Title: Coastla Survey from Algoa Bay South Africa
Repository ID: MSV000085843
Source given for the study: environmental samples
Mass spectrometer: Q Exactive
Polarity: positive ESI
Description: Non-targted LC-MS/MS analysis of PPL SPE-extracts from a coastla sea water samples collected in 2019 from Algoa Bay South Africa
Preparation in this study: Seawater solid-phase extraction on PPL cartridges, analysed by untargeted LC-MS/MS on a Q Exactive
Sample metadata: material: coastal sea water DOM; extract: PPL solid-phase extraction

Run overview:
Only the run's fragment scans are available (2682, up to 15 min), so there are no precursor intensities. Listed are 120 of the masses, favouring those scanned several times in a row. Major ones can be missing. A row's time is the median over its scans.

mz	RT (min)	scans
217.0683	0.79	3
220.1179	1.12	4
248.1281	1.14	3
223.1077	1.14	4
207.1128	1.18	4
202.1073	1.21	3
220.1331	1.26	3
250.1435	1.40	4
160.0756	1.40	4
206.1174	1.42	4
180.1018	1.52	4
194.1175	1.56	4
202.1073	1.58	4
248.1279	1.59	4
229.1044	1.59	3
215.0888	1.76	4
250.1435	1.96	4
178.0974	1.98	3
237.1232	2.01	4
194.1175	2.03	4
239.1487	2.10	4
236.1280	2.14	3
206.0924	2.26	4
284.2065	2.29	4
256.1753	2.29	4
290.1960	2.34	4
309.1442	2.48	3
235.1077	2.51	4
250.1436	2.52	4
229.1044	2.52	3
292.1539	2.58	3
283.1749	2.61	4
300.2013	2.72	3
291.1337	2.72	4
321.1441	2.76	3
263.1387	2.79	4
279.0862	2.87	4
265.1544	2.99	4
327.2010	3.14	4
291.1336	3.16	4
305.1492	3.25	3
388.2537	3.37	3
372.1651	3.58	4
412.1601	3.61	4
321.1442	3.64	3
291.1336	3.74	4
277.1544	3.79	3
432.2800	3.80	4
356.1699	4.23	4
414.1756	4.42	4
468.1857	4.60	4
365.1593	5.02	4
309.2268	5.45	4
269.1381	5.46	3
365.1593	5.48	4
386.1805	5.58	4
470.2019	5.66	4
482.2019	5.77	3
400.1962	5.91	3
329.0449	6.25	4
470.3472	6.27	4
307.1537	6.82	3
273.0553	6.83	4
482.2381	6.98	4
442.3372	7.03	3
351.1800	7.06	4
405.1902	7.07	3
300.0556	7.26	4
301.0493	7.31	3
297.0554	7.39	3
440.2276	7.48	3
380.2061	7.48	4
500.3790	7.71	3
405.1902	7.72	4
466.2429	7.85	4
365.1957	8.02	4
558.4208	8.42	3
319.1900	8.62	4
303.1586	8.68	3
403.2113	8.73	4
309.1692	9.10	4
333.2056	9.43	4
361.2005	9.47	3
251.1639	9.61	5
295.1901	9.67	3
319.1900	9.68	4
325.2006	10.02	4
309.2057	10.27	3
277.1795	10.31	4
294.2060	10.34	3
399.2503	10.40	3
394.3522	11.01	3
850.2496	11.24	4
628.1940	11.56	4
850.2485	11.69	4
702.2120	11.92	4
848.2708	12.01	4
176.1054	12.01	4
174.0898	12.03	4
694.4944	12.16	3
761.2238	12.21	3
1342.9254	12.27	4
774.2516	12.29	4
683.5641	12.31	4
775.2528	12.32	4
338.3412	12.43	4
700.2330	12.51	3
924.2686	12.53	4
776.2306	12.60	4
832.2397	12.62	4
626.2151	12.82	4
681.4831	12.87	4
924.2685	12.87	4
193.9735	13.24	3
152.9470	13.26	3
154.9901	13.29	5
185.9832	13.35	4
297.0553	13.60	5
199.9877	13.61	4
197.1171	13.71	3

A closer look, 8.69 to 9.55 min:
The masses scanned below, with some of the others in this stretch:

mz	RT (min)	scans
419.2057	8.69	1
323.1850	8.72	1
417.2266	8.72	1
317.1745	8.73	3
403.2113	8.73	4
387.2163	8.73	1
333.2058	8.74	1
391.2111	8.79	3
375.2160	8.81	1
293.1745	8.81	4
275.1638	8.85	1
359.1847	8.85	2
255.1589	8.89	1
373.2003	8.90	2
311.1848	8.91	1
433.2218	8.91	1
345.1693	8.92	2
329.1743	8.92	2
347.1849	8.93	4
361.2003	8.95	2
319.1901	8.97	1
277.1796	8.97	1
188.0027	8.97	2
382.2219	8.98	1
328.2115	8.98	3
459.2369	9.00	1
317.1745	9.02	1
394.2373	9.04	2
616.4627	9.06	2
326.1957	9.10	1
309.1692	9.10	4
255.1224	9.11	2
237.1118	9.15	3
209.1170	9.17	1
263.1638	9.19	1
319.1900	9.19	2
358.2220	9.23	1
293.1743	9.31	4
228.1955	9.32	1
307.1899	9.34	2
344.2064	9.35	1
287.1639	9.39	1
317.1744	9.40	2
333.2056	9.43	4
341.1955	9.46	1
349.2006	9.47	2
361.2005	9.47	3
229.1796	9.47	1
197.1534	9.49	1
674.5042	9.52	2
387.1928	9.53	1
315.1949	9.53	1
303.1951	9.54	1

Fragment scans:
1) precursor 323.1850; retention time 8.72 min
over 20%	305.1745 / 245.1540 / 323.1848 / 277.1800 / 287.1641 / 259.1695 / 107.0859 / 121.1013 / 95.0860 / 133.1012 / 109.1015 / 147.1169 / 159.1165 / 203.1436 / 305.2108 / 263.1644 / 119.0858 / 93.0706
Likely formula C18H26O5 ([M+H]+, ion C18H27O5+).
Peak assignments: 323.1848 C18H27O5+ (precursor); 305.1745 C18H25O4+ (H2O lost); 287.1641 C18H23O3+ (2 H2O lost); 277.1800 C17H25O3+ (CH2O2 lost); 263.1644 C16H23O3+ (C2H4O2 lost); 259.1695 C17H23O2+ (CH2O2 + H2O lost); 245.1540 C16H21O2+ (C2H6O3 lost); 203.1436 C14H19O+; 159.1165 C12H15+; 147.1169 C11H15+; 119.0858 C9H11+; 109.1015 C8H13+; 107.0859 C8H11+; 95.0860 C7H11+; 93.0706 C7H9+

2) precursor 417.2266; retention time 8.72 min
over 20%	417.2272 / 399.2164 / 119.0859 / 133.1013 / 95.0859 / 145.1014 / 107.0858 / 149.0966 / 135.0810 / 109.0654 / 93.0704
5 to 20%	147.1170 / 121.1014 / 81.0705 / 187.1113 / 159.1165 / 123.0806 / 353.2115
Ion formula C24H33O6+; adduct and structure open.
Peak assignments: 417.2272 C24H33O6+ (precursor); 399.2164 C24H31O5+ (H2O lost); 353.2115 C23H29O3+ (CH2O2 + H2O lost); 187.1113 C13H15O+; 159.1165 C12H15+; 149.0966 C10H13O+; 147.1170 C11H15+; 119.0859 C9H11+; 109.0654 C7H9O+; 107.0858 C8H11+; 95.0859 C7H11+; 93.0704 C7H9+; 81.0705 C6H9+

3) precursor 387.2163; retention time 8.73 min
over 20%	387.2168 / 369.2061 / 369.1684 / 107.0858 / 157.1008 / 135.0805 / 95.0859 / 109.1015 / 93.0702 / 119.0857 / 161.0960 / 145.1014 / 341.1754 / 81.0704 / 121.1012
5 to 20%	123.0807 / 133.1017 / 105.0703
Ion formula C23H31O5+; adduct and structure open.
Structure candidates, most likely first: CC1(C)C(=O)C(O)CC2C1=CC(O)C1C2(C)C(=O)CC2(C)C(C=O)C(O)CC12C as [M+H-H2O]+ 0.08; CC1CC2C(C(=O)CC3(C)C2CC(C)C3C(=O)C(=O)O)C2(C)CCC(=O)C=C12 as [M+H]+ 0.06; CC1(C)C(=O)C(O)CC2C1=CCC1C2(C)C(=O)CC2(C)C(C=O)C(=O)CC12C as [M+H]+ (in silico) 0.04; something else 0.82
Peak assignments: 387.2168 C23H31O5+ (precursor); 369.2061 C23H29O4+ (H2O lost); 341.1754 C21H25O4+ (C2H6O lost); 157.1008 C12H13+; 119.0857 C9H11+; 109.1015 C8H13+; 107.0858 C8H11+; 105.0703 C8H9+; 95.0859 C7H11+; 93.0702 C7H9+; 81.0704 C6H9+

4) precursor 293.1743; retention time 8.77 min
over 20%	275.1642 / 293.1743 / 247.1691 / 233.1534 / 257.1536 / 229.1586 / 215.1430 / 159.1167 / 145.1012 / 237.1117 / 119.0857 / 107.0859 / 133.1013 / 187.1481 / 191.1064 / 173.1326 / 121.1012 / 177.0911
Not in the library, but it fragments like parthenolide (C=C1C(=O)OC2C1CCC(C)=CCCC1(C)OC21) offset by +44.0262 = +C2H4O. 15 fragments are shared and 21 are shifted. Likely C17H24O4, observed as [M+H]+. Treat the relationship as a lead only.
Peak assignments: 293.1743 C17H25O4+ (precursor); 275.1642 C17H23O3+ (H2O lost); 257.1536 C17H21O2+ (2 H2O lost); 247.1691 C16H23O2+ (CH2O2 lost); 233.1534 C15H21O2+ (C2H4O2 lost); 229.1586 C16H21O+ (CH2O2 + H2O lost); 215.1430 C15H19O+ (C2H6O3 lost); 191.1064 C12H15O2+; 187.1481 C14H19+; 177.0911 C11H13O2+; 159.1167 C12H15+; 119.0857 C9H11+; 107.0859 C8H11+

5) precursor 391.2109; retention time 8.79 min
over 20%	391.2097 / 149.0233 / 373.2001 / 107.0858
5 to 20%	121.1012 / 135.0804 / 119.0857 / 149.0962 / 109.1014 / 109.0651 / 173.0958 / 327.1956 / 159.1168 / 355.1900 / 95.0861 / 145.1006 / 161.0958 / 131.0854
Ion formula C22H31O6+; adduct and structure open.
Peak assignments: 391.2097 C22H31O6+ (precursor); 373.2001 C22H29O5+ (H2O lost); 355.1900 C22H27O4+ (2 H2O lost); 327.1956 C21H27O3+ (CH2O2 + H2O lost); 159.1168 C12H15+; 149.0962 C10H13O+; 149.0233 C8H5O3+; 131.0854 C10H11+; 119.0857 C9H11+; 109.1014 C8H13+; 109.0651 C7H9O+; 107.0858 C8H11+; 95.0861 C7H11+

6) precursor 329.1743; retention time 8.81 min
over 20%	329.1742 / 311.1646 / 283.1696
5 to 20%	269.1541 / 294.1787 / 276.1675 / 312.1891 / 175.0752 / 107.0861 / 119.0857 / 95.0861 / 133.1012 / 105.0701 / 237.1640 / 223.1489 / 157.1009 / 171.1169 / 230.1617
Ion formula C20H25O4+; adduct and structure open.
Peak assignments: 329.1742 C20H25O4+ (precursor); 311.1646 C20H23O3+ (H2O lost); 283.1696 C19H23O2+ (CH2O2 lost); 269.1541 C18H21O2+ (C2H4O2 lost); 237.1640 C18H21+ (C2H4O4 lost); 223.1489 C17H19+; 175.0752 C11H11O2+; 171.1169 C13H15+; 157.1009 C12H13+; 119.0857 C9H11+; 107.0861 C8H11+; 105.0701 C8H9+; 95.0861 C7H11+

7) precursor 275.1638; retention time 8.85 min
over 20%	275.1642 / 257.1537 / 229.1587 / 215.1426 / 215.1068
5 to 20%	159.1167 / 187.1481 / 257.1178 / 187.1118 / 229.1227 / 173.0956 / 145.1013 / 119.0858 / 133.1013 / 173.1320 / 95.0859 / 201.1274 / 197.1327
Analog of parthenolide (C=C1C(=O)OC2C1CCC(C)=CCCC1(C)OC21); mass difference +26.0157, +C2H2. 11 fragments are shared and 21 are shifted. Likely C17H22O3, observed as [M+H]+. Treat the relationship as a lead only.
Peak assignments: 275.1642 C17H23O3+ (precursor); 257.1537 C17H21O2+ (H2O lost); 229.1587 C16H21O+ (CH2O2 lost); 229.1227 C15H17O2+ (C2H6O lost); 215.1426 C15H19O+ (C2H4O2 lost); 215.1068 C14H15O2+ (C3H8O lost); 201.1274 C14H17O+ (C3H6O2 lost); 197.1327 C15H17+ (C2H6O3 lost); 187.1481 C14H19+ (C3H4O3 lost); 187.1118 C13H15O+ (C4H8O2 lost); 173.1320 C13H17+; 159.1167 C12H15+; 119.0858 C9H11+; 95.0859 C7H11+

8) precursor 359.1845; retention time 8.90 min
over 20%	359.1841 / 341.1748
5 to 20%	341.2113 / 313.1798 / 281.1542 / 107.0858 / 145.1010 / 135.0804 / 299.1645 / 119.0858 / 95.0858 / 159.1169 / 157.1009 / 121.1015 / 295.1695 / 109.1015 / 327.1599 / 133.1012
Ion formula C21H27O5+; adduct and structure open.
Peak assignments: 359.1841 C21H27O5+ (precursor); 341.1748 C21H25O4+ (H2O lost); 327.1599 C20H23O4+ (CH4O lost); 313.1798 C20H25O3+ (CH2O2 lost); 299.1645 C19H23O3+ (C2H4O2 lost); 295.1695 C20H23O2+ (CH2O2 + H2O lost); 281.1542 C19H21O2+ (C2H6O3 lost); 159.1169 C12H15+; 157.1009 C12H13+; 119.0858 C9H11+; 109.1015 C8H13+; 107.0858 C8H11+; 95.0858 C7H11+

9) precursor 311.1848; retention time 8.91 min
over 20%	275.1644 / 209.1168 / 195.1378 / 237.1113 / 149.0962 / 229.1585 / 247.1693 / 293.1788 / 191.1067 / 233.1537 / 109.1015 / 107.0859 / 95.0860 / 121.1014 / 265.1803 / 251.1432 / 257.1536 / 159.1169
Ion formula C17H27O5+; adduct and structure open.
Peak assignments: 275.1644 C17H23O3+ (2 H2O lost); 265.1803 C16H25O3+ (CH2O2 lost); 257.1536 C17H21O2+ (3 H2O lost); 247.1693 C16H23O2+ (CH2O2 + H2O lost); 233.1537 C15H21O2+ (C2H6O3 lost); 229.1585 C16H21O+; 209.1168 C12H17O3+; 195.1378 C12H19O2+; 191.1067 C12H15O2+; 159.1169 C12H15+; 149.0962 C10H13O+; 109.1015 C8H13+; 107.0859 C8H11+; 95.0860 C7H11+

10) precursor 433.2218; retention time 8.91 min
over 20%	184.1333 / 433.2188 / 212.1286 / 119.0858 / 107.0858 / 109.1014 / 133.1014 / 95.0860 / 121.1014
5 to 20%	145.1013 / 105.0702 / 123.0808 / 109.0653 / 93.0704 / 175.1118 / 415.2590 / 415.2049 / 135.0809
By mass alone: 119.0858 C9H11+, 109.1014 C8H13+, 109.0653 C7H9O+, 107.0858 C8H11+, 105.0702 C8H9+, 95.0860 C7H11+, 93.0704 C7H9+.

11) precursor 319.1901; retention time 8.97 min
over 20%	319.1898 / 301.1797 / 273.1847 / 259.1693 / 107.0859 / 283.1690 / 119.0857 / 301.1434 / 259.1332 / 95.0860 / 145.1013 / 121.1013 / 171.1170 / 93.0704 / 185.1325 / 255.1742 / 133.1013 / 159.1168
Ion formula C19H27O4+; adduct and structure open.
Peak assignments: 319.1898 C19H27O4+ (precursor); 301.1797 C19H25O3+ (H2O lost); 283.1690 C19H23O2+ (2 H2O lost); 273.1847 C18H25O2+ (CH2O2 lost); 259.1693 C17H23O2+ (C2H4O2 lost); 259.1332 C16H19O3+ (C3H8O lost); 255.1742 C18H23O+ (CH2O2 + H2O lost); 185.1325 C14H17+; 171.1170 C13H15+; 159.1168 C12H15+; 119.0857 C9H11+; 107.0859 C8H11+; 95.0860 C7H11+; 93.0704 C7H9+

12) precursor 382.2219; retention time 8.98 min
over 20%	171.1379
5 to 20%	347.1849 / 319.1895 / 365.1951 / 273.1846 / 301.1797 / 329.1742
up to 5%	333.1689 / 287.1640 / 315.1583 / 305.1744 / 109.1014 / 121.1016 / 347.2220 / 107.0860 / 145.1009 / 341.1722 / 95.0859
Likely formula C20H28O6 ([M+NH4]+, ion C20H32NO6+).
Peak assignments: 365.1951 C20H29O6+ (NH3 lost); 347.1849 C20H27O5+ (H2O + NH3 lost); 333.1689 C19H25O5+; 329.1742 C20H25O4+ (2 H2O + NH3 lost); 305.1744 C18H25O4+ (C2H7NO2 lost); 301.1797 C19H25O3+; 287.1640 C18H23O3+; 273.1846 C18H25O2+; 171.1379 C10H19O2+; 109.1014 C8H13+

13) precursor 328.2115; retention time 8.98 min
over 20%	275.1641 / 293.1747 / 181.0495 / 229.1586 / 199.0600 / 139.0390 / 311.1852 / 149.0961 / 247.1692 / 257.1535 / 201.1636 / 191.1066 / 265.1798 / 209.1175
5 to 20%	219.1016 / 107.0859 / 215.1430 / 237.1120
Likely formula C17H26O5 ([M+NH4]+, ion C17H30NO5+).
Peak assignments: 311.1852 C17H27O5+ (NH3 lost); 293.1747 C17H25O4+ (H2O + NH3 lost); 275.1641 C17H23O3+ (2 H2O + NH3 lost); 265.1798 C16H25O3+ (CH5NO2 lost); 257.1535 C17H21O2+; 247.1692 C16H23O2+; 229.1586 C16H21O+; 215.1430 C15H19O+; 209.1175 C12H17O3+; 201.1636 C15H21+; 199.0600 C9H11O5+; 149.0961 C10H13O+; 139.0390 C7H7O3+; 107.0859 C8H11+

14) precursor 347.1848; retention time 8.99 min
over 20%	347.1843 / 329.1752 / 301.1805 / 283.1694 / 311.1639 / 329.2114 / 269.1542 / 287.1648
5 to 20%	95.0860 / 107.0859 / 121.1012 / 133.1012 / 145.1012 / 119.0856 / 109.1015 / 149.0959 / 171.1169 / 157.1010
Ion formula C20H27O5+; adduct and structure open.
Peak assignments: 347.1843 C20H27O5+ (precursor); 329.1752 C20H25O4+ (H2O lost); 311.1639 C20H23O3+ (2 H2O lost); 301.1805 C19H25O3+ (CH2O2 lost); 287.1648 C18H23O3+ (C2H4O2 lost); 283.1694 C19H23O2+ (CH2O2 + H2O lost); 269.1542 C18H21O2+ (C2H6O3 lost); 171.1169 C13H15+; 157.1010 C12H13+; 149.0959 C10H13O+; 119.0856 C9H11+; 109.1015 C8H13+; 107.0859 C8H11+; 95.0860 C7H11+

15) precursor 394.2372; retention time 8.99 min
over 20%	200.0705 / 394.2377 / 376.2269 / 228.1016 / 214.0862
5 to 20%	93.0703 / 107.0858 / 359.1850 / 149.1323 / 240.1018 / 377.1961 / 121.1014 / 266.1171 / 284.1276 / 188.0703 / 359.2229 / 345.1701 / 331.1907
Ion formula C25H32NO3+; adduct and structure open.
Peak assignments: 394.2377 C25H32NO3+ (precursor); 376.2269 C25H30NO2+ (H2O lost); 284.1276 C17H18NO3+; 266.1171 C17H16NO2+; 240.1018 C15H14NO2+; 228.1016 C14H14NO2+; 214.0862 C13H12NO2+; 200.0705 C12H10NO2+; 188.0703 C11H10NO2+; 149.1323 C11H17+; 107.0858 C8H11+; 93.0703 C7H9+

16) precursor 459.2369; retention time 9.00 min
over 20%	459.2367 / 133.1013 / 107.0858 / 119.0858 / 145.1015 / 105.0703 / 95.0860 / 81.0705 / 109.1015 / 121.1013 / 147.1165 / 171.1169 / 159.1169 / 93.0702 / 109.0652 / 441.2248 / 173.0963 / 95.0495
Ion formula C26H35O7+; adduct and structure open.
Peak assignments: 459.2367 C26H35O7+ (precursor); 171.1169 C13H15+; 159.1169 C12H15+; 147.1165 C11H15+; 119.0858 C9H11+; 109.1015 C8H13+; 109.0652 C7H9O+; 107.0858 C8H11+; 105.0703 C8H9+; 95.0860 C7H11+; 95.0495 C6H7O+; 93.0702 C7H9+; 81.0705 C6H9+

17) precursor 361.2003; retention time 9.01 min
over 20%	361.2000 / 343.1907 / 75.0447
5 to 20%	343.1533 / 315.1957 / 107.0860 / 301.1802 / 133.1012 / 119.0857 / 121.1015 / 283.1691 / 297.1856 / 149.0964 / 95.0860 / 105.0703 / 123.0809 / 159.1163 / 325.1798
Ion formula C21H29O5+; adduct and structure open.
Peak assignments: 361.2000 C21H29O5+ (precursor); 343.1907 C21H27O4+ (H2O lost); 325.1798 C21H25O3+ (2 H2O lost); 315.1957 C20H27O3+ (CH2O2 lost); 301.1802 C19H25O3+ (C2H4O2 lost); 297.1856 C20H25O2+ (CH2O2 + H2O lost); 283.1691 C19H23O2+ (C2H6O3 lost); 159.1163 C12H15+; 149.0964 C10H13O+; 119.0857 C9H11+; 107.0860 C8H11+; 105.0703 C8H9+; 95.0860 C7H11+; 75.0447 C3H7O2+

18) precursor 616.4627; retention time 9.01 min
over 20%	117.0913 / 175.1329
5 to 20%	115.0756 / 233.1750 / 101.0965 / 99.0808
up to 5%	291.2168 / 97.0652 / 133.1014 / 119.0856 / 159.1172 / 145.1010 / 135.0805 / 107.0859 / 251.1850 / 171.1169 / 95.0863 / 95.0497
[M+NH4]+ of C30H62O11: PPG (10), CC(O)COC(C)COC(C)COC(C)COC(C)COC(C)COC(C)COC(C)COC(C)COC(C)CO, or an isomer much like it. Class: Organooxygen compounds.
Structure candidates for C30H62O11 [M+NH4]+, most likely first: PPG (10), CC(O)COC(C)COC(C)COC(C)COC(C)COC(C)COC(C)COC(C)COC(C)COC(C)CO 0.46; CC(O)COC(C)COC(C)COC(C)COC(C)COCC(C)OCC(C)OCC(C)OCC(C)OCC(C)O 0.10; something else 0.44
Peak assignments: 291.2168 C15H31O5+; 233.1750 C12H25O4+; 175.1329 C9H19O3+; 117.0913 C6H13O2+; 115.0756 C6H11O2+; 101.0965 C6H13O+; 99.0808 C6H11O+; 97.0652 C6H9O+

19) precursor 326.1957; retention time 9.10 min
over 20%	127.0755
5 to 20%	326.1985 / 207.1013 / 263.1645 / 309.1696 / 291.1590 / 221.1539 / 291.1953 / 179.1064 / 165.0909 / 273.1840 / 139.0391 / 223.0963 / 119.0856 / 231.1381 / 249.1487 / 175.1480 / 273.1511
Likely formula C17H24O5 ([M+NH4]+, ion C17H28NO5+).
Peak assignments: 326.1985 C17H28NO5+ (precursor); 309.1696 C17H25O5+ (NH3 lost); 291.1590 C17H23O4+ (H2O + NH3 lost); 263.1645 C16H23O3+ (CH5NO2 lost); 249.1487 C15H21O3+ (C2H7NO2 lost); 231.1381 C15H19O2+; 223.0963 C12H15O4+; 221.1539 C14H21O2+; 207.1013 C12H15O3+; 179.1064 C11H15O2+; 175.1480 C13H19+; 165.0909 C10H13O2+; 139.0391 C7H7O3+; 127.0755 C7H11O2+; 119.0856 C9H11+

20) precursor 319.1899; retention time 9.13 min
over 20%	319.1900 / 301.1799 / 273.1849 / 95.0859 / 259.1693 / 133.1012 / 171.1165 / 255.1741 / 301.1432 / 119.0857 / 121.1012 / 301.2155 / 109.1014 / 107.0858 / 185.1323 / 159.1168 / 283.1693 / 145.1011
Level 3: related to the [M+H]+ ion of parthenolide, C=C1C(=O)OC2C1CCC(C)=CCCC1(C)OC21, with +C4H6O (+70.0419 Da). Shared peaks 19, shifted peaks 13. Likely C19H26O4, observed as [M+H]+. The scaffold is a hypothesis.
Peak assignments: 319.1900 C19H27O4+ (precursor); 301.1799 C19H25O3+ (H2O lost); 283.1693 C19H23O2+ (2 H2O lost); 273.1849 C18H25O2+ (CH2O2 lost); 259.1693 C17H23O2+ (C2H4O2 lost); 255.1741 C18H23O+ (CH2O2 + H2O lost); 185.1323 C14H17+; 171.1165 C13H15+; 159.1168 C12H15+; 119.0857 C9H11+; 109.1014 C8H13+; 107.0858 C8H11+; 95.0859 C7H11+

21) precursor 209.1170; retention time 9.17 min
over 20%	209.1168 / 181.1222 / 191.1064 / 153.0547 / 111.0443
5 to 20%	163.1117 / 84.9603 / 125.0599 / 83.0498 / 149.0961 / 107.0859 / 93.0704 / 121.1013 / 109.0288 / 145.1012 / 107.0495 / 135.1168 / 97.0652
Ion formula C12H17O3+; adduct and structure open.
Peak assignments: 209.1168 C12H17O3+ (precursor); 191.1064 C12H15O2+ (H2O lost); 181.1222 C11H17O2+ (CO lost); 163.1117 C11H15O+ (CH2O2 lost); 153.0547 C8H9O3+ (C4H8 lost); 149.0961 C10H13O+ (C2H4O2 lost); 135.1168 C10H15+ (C2H2O3 lost); 125.0599 C7H9O2+ (C5H8O lost); 111.0443 C6H7O2+ (C6H10O lost); 109.0288 C6H5O2+; 107.0859 C8H11+; 107.0495 C7H7O+; 97.0652 C6H9O+; 93.0704 C7H9+; 83.0498 C5H7O+

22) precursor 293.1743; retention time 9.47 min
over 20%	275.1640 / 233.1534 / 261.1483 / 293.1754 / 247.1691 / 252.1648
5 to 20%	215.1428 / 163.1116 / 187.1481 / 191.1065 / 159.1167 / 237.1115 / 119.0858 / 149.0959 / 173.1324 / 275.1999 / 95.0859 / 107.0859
Ion formula C17H25O4+; adduct and structure open.
Peak assignments: 293.1754 C17H25O4+ (precursor); 275.1640 C17H23O3+ (H2O lost); 261.1483 C16H21O3+ (CH4O lost); 247.1691 C16H23O2+ (CH2O2 lost); 237.1115 C13H17O4+ (C4H8 lost); 233.1534 C15H21O2+ (C2H4O2 lost); 215.1428 C15H19O+ (C2H6O3 lost); 191.1065 C12H15O2+; 187.1481 C14H19+; 173.1324 C13H17+; 163.1116 C11H15O+; 159.1167 C12H15+; 149.0959 C10H13O+; 119.0858 C9H11+; 107.0859 C8H11+; 95.0859 C7H11+

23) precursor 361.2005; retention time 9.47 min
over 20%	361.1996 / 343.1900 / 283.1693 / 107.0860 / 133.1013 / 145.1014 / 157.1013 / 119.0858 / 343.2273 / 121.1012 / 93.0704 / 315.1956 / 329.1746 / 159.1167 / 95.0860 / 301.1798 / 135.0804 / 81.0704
Ion formula C21H29O5+; adduct and structure open.
Peak assignments: 361.1996 C21H29O5+ (precursor); 343.1900 C21H27O4+ (H2O lost); 329.1746 C20H25O4+ (CH4O lost); 315.1956 C20H27O3+ (CH2O2 lost); 301.1798 C19H25O3+ (C2H4O2 lost); 283.1693 C19H23O2+ (C2H6O3 lost); 159.1167 C12H15+; 157.1013 C12H13+; 119.0858 C9H11+; 107.0860 C8H11+; 95.0860 C7H11+; 93.0704 C7H9+; 81.0704 C6H9+

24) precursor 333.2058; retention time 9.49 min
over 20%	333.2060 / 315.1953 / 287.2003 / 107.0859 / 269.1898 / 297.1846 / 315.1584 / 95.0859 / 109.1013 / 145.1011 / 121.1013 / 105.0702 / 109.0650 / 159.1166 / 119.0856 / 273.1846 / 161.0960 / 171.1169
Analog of 3,8,12,16-tetramethyl-7,18-dioxatricyclo[13.3.0.06,8]octadeca-2,11,15-trien-17-one (CC1=CCCC2(C)OC2CCC(C)=CC2OC(=O)C(C)=C2CC1); mass difference +15.9949, +O. (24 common, 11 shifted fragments) Formula C20H28O4, [M+H]+. Treat the relationship as a lead only.
Peak assignments: 333.2060 C20H29O4+ (precursor); 315.1953 C20H27O3+ (H2O lost); 297.1846 C20H25O2+ (2 H2O lost); 287.2003 C19H27O2+ (CH2O2 lost); 273.1846 C18H25O2+ (C2H4O2 lost); 269.1898 C19H25O+ (CH2O2 + H2O lost); 171.1169 C13H15+; 159.1166 C12H15+; 119.0856 C9H11+; 109.1013 C8H13+; 109.0650 C7H9O+; 107.0859 C8H11+; 105.0702 C8H9+; 95.0859 C7H11+

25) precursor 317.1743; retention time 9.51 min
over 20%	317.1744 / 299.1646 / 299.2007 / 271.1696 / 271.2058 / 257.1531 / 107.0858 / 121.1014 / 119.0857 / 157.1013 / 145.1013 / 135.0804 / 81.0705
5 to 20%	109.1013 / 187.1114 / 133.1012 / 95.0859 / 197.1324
Ion formula C19H25O4+; adduct and structure open.
Peak assignments: 317.1744 C19H25O4+ (precursor); 299.1646 C19H23O3+ (H2O lost); 271.1696 C18H23O2+ (CH2O2 lost); 257.1531 C17H21O2+ (C2H4O2 lost); 197.1324 C15H17+; 187.1114 C13H15O+; 157.1013 C12H13+; 119.0857 C9H11+; 109.1013 C8H13+; 107.0858 C8H11+; 95.0859 C7H11+; 81.0705 C6H9+

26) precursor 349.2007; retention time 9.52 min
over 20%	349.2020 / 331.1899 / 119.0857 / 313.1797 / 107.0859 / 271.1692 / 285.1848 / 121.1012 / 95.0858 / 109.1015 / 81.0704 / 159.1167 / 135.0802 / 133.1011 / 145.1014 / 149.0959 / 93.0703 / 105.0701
Likely formula C20H28O5 ([M+H]+, ion C20H29O5+).
Peak assignments: 349.2020 C20H29O5+ (precursor); 331.1899 C20H27O4+ (H2O lost); 313.1797 C20H25O3+ (2 H2O lost); 285.1848 C19H25O2+ (CH2O2 + H2O lost); 271.1692 C18H23O2+ (C2H6O3 lost); 159.1167 C12H15+; 149.0959 C10H13O+; 119.0857 C9H11+; 109.1015 C8H13+; 107.0859 C8H11+; 105.0701 C8H9+; 95.0858 C7H11+; 93.0703 C7H9+; 81.0704 C6H9+

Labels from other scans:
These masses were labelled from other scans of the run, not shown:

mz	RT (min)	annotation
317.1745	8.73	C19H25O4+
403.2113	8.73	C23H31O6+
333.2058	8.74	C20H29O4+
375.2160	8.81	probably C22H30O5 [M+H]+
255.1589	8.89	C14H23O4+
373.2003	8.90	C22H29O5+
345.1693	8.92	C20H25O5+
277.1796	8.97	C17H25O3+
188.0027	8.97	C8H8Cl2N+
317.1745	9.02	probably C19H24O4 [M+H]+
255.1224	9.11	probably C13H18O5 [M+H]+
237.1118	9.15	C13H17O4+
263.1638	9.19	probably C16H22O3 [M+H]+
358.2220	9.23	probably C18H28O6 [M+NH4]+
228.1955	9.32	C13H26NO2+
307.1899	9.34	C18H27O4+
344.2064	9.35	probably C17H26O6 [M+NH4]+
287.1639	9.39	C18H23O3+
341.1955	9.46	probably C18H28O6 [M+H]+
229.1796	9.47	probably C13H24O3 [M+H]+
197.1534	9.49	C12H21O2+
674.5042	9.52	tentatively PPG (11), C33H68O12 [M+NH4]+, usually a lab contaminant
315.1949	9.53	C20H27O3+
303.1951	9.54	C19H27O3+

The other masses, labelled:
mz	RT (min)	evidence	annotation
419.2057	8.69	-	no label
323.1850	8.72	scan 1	probably C18H26O5 [M+H]+
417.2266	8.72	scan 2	C24H33O6+
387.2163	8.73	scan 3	C23H31O5+
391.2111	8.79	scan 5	C22H31O6+
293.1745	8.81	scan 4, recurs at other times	probably C17H24O4 [M+H]+ (perhaps background, or a peak's tail)
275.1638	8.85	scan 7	probably C17H22O3 [M+H]+
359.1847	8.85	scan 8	C21H27O5+
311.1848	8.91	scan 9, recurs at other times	C17H27O5+ (perhaps background, or a peak's tail)
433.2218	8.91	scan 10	no label
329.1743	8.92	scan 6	C20H25O4+
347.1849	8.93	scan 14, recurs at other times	C20H27O5+ (perhaps background, or a peak's tail)
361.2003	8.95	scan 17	C21H29O5+
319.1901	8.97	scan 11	C19H27O4+
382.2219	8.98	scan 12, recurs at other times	probably C20H28O6 [M+NH4]+ (perhaps background, or a peak's tail)
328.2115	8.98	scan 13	probably C17H26O5 [M+NH4]+
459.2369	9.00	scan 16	C26H35O7+
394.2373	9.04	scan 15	C25H32NO3+
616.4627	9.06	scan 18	PPG (10) or an isomer, C30H62O11 [M+NH4]+, usually a lab contaminant
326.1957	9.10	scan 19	probably C17H24O5 [M+NH4]+
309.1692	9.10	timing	probably [M+H]+ of the molecule that gives 326.1957 (C17H24O5)
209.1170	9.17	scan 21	C12H17O3+
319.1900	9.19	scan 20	probably C19H26O4 [M+H]+
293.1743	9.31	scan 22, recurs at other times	C17H25O4+ (perhaps background, or a peak's tail)
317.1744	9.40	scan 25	C19H25O4+
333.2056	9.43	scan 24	probably C20H28O4 [M+H]+
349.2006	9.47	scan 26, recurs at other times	probably C20H28O5 [M+H]+ (perhaps background, or a peak's tail)
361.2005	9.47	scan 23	C21H29O5+
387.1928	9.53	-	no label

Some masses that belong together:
- At 9.10 min, 2 masses probably come from one molecule, C17H24O5: 326.1957 [M+NH4]+ and 309.1692 [M+H]+.